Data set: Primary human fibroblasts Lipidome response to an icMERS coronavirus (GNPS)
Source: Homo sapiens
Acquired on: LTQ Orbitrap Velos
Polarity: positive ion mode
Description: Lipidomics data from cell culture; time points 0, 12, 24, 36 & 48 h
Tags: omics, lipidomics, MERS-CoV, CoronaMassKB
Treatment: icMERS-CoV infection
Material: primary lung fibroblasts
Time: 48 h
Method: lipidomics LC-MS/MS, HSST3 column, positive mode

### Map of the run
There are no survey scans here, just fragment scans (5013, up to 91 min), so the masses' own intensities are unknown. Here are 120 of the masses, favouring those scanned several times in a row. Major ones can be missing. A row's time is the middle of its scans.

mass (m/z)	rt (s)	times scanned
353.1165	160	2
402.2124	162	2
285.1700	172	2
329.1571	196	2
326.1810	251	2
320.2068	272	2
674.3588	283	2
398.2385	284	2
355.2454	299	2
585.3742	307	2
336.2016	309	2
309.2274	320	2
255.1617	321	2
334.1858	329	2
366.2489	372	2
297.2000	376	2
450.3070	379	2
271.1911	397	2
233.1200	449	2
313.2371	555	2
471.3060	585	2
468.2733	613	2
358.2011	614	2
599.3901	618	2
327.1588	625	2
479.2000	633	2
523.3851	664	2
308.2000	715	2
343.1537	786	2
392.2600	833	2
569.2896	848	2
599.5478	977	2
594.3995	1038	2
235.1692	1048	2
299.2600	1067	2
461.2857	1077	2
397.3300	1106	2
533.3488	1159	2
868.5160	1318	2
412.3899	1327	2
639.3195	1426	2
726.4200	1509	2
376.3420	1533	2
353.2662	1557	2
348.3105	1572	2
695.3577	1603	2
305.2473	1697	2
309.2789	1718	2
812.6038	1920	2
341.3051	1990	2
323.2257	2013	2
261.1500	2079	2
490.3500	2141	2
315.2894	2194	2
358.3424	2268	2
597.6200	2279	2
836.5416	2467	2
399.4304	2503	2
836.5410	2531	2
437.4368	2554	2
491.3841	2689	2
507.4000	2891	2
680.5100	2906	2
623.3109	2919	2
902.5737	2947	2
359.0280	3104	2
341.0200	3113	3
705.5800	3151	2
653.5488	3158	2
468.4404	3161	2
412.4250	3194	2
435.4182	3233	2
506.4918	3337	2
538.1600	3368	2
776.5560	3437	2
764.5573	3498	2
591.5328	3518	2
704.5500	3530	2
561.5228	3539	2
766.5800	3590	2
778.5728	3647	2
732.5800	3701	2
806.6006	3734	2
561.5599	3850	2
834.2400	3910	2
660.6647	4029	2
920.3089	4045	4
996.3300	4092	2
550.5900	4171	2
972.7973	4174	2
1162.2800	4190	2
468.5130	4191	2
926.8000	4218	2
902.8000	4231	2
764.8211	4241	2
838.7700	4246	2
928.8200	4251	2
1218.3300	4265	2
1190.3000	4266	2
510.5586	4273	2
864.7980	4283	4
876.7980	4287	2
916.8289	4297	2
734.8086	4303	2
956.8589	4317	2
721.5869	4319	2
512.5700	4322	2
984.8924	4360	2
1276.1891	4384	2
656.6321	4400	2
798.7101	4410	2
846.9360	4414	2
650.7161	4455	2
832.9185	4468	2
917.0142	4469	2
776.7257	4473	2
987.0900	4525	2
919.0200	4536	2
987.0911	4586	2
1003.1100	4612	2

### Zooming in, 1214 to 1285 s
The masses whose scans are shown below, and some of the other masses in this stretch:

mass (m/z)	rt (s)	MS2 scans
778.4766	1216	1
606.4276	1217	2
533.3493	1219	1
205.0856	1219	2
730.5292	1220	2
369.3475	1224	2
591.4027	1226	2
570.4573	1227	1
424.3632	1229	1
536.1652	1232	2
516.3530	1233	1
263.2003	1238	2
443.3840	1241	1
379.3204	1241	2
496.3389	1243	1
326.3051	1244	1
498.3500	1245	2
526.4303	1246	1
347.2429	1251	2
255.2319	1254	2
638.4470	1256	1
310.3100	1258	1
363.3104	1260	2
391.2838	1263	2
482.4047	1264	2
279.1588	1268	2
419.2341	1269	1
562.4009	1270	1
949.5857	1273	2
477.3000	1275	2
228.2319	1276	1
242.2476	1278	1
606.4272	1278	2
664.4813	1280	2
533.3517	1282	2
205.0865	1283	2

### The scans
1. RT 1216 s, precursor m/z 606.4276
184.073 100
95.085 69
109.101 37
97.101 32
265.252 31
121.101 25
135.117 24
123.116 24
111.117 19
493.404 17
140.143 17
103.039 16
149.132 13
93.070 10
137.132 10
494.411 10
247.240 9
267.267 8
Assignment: Fragments with one fitting formula: 135.117 C10H15+, 121.101 C9H13+, 109.101 C8H13+, 97.101 C7H13+, 95.085 C7H11+. Ranked ion formulas (unconfirmed): C35H61NO5P+ 0.12.

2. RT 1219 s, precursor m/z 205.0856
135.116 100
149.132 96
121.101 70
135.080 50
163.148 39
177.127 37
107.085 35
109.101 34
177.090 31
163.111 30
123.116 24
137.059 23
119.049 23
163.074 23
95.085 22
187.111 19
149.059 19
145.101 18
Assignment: Losses from the precursor: CO to 177.090, C2H2O to 163.074. Ion formula C12H13O3+; adduct and structure open.

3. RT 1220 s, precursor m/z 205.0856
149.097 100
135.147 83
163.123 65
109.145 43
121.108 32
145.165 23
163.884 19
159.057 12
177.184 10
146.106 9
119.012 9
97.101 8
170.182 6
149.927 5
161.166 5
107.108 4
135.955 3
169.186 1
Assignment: Ion formula C12H13O3+; adduct and structure open. This scan alone may not settle the call. Much of the strong signal is not assigned to this ion.

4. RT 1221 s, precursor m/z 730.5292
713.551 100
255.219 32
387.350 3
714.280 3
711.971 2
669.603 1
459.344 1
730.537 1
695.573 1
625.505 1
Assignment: Ion formula C36H76NO13+; adduct and structure open. This scan alone may not settle the call. Much of the strong signal is not assigned to this ion.

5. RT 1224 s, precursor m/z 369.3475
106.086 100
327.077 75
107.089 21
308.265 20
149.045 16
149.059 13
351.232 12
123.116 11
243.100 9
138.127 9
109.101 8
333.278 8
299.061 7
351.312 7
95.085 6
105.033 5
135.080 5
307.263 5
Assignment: Fragments with one fitting formula: 138.127 C9H16N+, 123.116 C9H15+, 109.101 C8H13+, 106.086 C4H12NO2+, 95.085 C7H11+.

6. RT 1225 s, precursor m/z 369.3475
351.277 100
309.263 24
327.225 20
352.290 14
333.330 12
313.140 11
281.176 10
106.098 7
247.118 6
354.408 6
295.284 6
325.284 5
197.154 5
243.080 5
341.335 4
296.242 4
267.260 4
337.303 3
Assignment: Ion formula probably C22H45N2O2+. Another ion of the same compound would help confirm this. Much of the strong signal is not assigned to this ion.

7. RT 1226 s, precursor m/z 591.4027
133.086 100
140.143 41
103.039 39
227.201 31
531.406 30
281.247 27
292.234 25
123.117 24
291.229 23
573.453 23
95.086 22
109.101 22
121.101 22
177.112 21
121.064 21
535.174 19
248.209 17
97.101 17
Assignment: Fragments with one fitting formula: 140.143 C9H18N+, 123.117 C9H15+, 109.101 C8H13+, 103.039 C4H7O3+, 95.086 C7H11+.

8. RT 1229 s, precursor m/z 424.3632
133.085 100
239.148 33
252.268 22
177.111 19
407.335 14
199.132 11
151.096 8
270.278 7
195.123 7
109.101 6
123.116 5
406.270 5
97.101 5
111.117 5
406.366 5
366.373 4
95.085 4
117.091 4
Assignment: Laureth-5, CCCCCCCCCCCCOCCOCCOCCOCCOCCO or a close isomer (C22H46O6, [M+NH4]+). Confidence 0.91.
Ranked candidates for C22H46O6 [M+NH4]+:
0.38 Laureth-5, CCCCCCCCCCCCOCCOCCOCCOCCOCCO
0.62 none of these

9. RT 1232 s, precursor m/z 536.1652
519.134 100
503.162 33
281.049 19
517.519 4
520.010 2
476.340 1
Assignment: Likely siloxane background ion. This scan alone may not settle the call. Confidence 0.93.

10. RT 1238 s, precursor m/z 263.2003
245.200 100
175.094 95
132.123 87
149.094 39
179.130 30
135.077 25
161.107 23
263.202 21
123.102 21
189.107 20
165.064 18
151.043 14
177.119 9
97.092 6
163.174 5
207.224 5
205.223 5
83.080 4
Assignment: Ion formula C17H27O2+; adduct and structure open. This scan alone may not settle the call. Much of the strong signal is not assigned to this ion.

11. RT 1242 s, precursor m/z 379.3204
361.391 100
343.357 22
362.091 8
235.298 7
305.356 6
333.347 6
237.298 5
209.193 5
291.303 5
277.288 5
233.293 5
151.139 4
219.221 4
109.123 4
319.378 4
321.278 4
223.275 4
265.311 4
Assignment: Ion formula C24H43O3+; adduct and structure open. This scan alone may not settle the call. Much of the strong signal is not assigned to this ion.

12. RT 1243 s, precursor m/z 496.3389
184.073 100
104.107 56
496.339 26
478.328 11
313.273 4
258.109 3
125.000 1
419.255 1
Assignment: LPC 16:0, C24H50NO7P, [M+H]+; lysophosphatidylcholine by its class-specific fragments.

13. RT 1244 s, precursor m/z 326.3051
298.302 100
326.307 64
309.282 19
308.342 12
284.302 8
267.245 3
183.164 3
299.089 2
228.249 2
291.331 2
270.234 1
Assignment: Ion formula probably C20H40NO2+. Much of the strong signal is not assigned to this ion.

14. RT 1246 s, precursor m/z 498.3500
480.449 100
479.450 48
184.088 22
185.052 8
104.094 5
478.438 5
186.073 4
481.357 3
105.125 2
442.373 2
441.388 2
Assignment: Ion formula probably C24H51NO7P+. The selected precursor is its M+2 isotope peak.

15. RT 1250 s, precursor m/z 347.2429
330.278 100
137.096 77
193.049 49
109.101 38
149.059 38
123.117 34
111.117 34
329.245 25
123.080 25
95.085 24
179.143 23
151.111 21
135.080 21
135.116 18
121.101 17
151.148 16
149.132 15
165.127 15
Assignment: Fragments with one fitting formula: 123.117 C9H15+, 121.101 C9H13+, 111.117 C8H15+, 109.101 C8H13+, 95.085 C7H11+.

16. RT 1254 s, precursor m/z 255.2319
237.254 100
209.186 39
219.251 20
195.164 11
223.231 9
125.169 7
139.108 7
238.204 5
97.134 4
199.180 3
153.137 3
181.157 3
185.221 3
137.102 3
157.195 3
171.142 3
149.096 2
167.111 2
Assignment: Ion formula C16H31O2+; adduct and structure open. This scan alone may not settle the call. Much of the strong signal is not assigned to this ion.

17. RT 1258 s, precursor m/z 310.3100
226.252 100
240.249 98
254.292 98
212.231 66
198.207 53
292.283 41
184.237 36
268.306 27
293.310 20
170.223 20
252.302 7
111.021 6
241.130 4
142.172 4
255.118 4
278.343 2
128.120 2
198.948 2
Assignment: Ion formula probably C20H40NO+. Much of the strong signal is not assigned to this ion.

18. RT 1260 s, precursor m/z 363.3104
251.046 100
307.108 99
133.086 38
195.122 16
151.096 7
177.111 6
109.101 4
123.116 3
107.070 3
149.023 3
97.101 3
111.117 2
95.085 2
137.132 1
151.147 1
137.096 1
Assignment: Ion formula probably C20H43O5+. Much of the strong signal is not assigned to this ion.

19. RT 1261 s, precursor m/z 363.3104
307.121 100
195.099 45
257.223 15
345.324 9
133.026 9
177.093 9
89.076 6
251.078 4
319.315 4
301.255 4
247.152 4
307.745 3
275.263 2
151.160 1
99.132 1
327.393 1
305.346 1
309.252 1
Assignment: Ion formula probably C20H43O5+. This scan alone may not settle the call. Much of the strong signal is not assigned to this ion.

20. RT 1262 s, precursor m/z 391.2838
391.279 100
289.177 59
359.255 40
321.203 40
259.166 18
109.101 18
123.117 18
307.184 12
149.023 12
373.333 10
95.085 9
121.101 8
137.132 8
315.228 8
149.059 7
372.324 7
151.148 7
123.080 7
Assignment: Fragments with one fitting formula: 137.132 C10H17+, 123.117 C9H15+, 121.101 C9H13+, 109.101 C8H13+, 95.085 C7H11+.

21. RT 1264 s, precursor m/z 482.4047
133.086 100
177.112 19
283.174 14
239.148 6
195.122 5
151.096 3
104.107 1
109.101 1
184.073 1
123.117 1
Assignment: Ion C25H56NO7+, likely [M+NH4]+ of C25H52O7; structure open. Confidence 0.89.
Ranked candidates for C25H52O7 [M+NH4]+:
0.24 CCCCCCCCCCCCCOCCOCCOCCOCCOCCOCCO
0.08 CCCCCCCCCCCC(C)OCCOCCOCCOCCOCCOCCO (in silico)
0.68 none of these

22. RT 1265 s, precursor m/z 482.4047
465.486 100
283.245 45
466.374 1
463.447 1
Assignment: Ion formula C25H56NO7+; adduct and structure open. This scan alone may not settle the call. Much of the strong signal is not assigned to this ion.

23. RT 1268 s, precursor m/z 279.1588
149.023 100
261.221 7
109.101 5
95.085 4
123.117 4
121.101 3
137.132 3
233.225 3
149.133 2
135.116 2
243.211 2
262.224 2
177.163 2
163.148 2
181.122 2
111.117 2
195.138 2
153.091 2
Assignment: Ion C16H23O4+, likely [M+H]+ of C16H22O4; structure open. Confidence 0.95. Likely class: Benzene and substituted derivatives.

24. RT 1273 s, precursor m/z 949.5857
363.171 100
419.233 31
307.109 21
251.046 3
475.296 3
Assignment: Ion formula probably C56H87O8P2+. Confidence 0.68.

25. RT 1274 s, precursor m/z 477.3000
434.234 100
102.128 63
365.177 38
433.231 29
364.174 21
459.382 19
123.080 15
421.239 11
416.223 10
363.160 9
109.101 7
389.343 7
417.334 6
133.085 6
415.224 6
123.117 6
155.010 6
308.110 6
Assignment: Losses from the precursor: C4H8 to 421.239. Fragments with one fitting formula: 123.117 C9H15+, 109.101 C8H13+, 102.128 C6H16N+.

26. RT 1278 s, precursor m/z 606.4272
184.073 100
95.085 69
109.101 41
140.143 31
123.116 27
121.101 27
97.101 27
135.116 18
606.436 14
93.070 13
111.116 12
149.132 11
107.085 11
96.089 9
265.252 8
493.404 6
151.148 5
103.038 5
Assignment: Fragments with one fitting formula: 140.143 C9H18N+, 123.116 C9H15+, 121.101 C9H13+, 109.101 C8H13+, 95.085 C7H11+. Ranked ion formulas (unconfirmed): C35H61NO5P+ 0.12.

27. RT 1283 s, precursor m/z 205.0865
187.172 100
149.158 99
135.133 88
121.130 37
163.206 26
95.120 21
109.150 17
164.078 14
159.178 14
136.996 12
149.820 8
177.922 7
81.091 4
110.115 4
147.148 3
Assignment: Ion formula C12H13O3+; adduct and structure open. This scan alone may not settle the call. Much of the strong signal is not assigned to this ion.

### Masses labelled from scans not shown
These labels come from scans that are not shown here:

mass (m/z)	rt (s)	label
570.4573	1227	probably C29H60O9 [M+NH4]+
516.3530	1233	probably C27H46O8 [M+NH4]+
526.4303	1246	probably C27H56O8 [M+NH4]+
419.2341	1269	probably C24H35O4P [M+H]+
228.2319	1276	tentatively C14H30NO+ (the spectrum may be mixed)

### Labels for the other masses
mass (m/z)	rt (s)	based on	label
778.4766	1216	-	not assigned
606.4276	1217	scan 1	not assigned
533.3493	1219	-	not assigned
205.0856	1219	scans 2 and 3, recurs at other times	probably C12H13O3+ (perhaps background, or a peak's tail)
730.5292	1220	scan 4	probably C36H76NO13+ (the spectrum may be mixed)
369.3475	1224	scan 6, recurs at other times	tentatively C22H45N2O2+ (the spectrum may be mixed) (perhaps background, or a peak's tail)
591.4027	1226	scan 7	not assigned
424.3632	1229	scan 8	Laureth-5 or an isomer, C22H46O6 [M+NH4]+, usually a lab contaminant
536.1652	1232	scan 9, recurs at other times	probably a siloxane background ion (perhaps background, or a peak's tail)
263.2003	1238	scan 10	probably C17H27O2+ (the spectrum may be mixed)
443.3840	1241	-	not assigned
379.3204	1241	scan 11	probably C24H43O3+ (the spectrum may be mixed)
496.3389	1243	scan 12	LPC 16:0, C24H50NO7P [M+H]+
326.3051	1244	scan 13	tentatively C20H40NO2+ (the spectrum may be mixed)
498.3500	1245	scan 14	perhaps an isotope peak of C24H51NO7P+
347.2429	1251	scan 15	not assigned
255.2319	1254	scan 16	probably C16H31O2+ (the spectrum may be mixed)
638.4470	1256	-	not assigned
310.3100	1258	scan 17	tentatively C20H40NO+ (the spectrum may be mixed)
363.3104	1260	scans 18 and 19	tentatively C20H43O5+ (the spectrum may be mixed)
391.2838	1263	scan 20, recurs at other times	not assigned (perhaps background, or a peak's tail)
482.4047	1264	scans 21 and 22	probably C25H52O7 [M+NH4]+
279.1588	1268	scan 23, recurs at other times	probably C16H22O4 [M+H]+ (perhaps background, or a peak's tail)
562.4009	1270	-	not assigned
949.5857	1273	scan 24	tentatively C56H87O8P2+
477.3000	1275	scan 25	not assigned
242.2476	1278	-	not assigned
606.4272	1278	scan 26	not assigned
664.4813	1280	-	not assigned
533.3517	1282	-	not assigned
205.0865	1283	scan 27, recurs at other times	probably C12H13O3+ (the spectrum may be mixed) (perhaps background, or a peak's tail)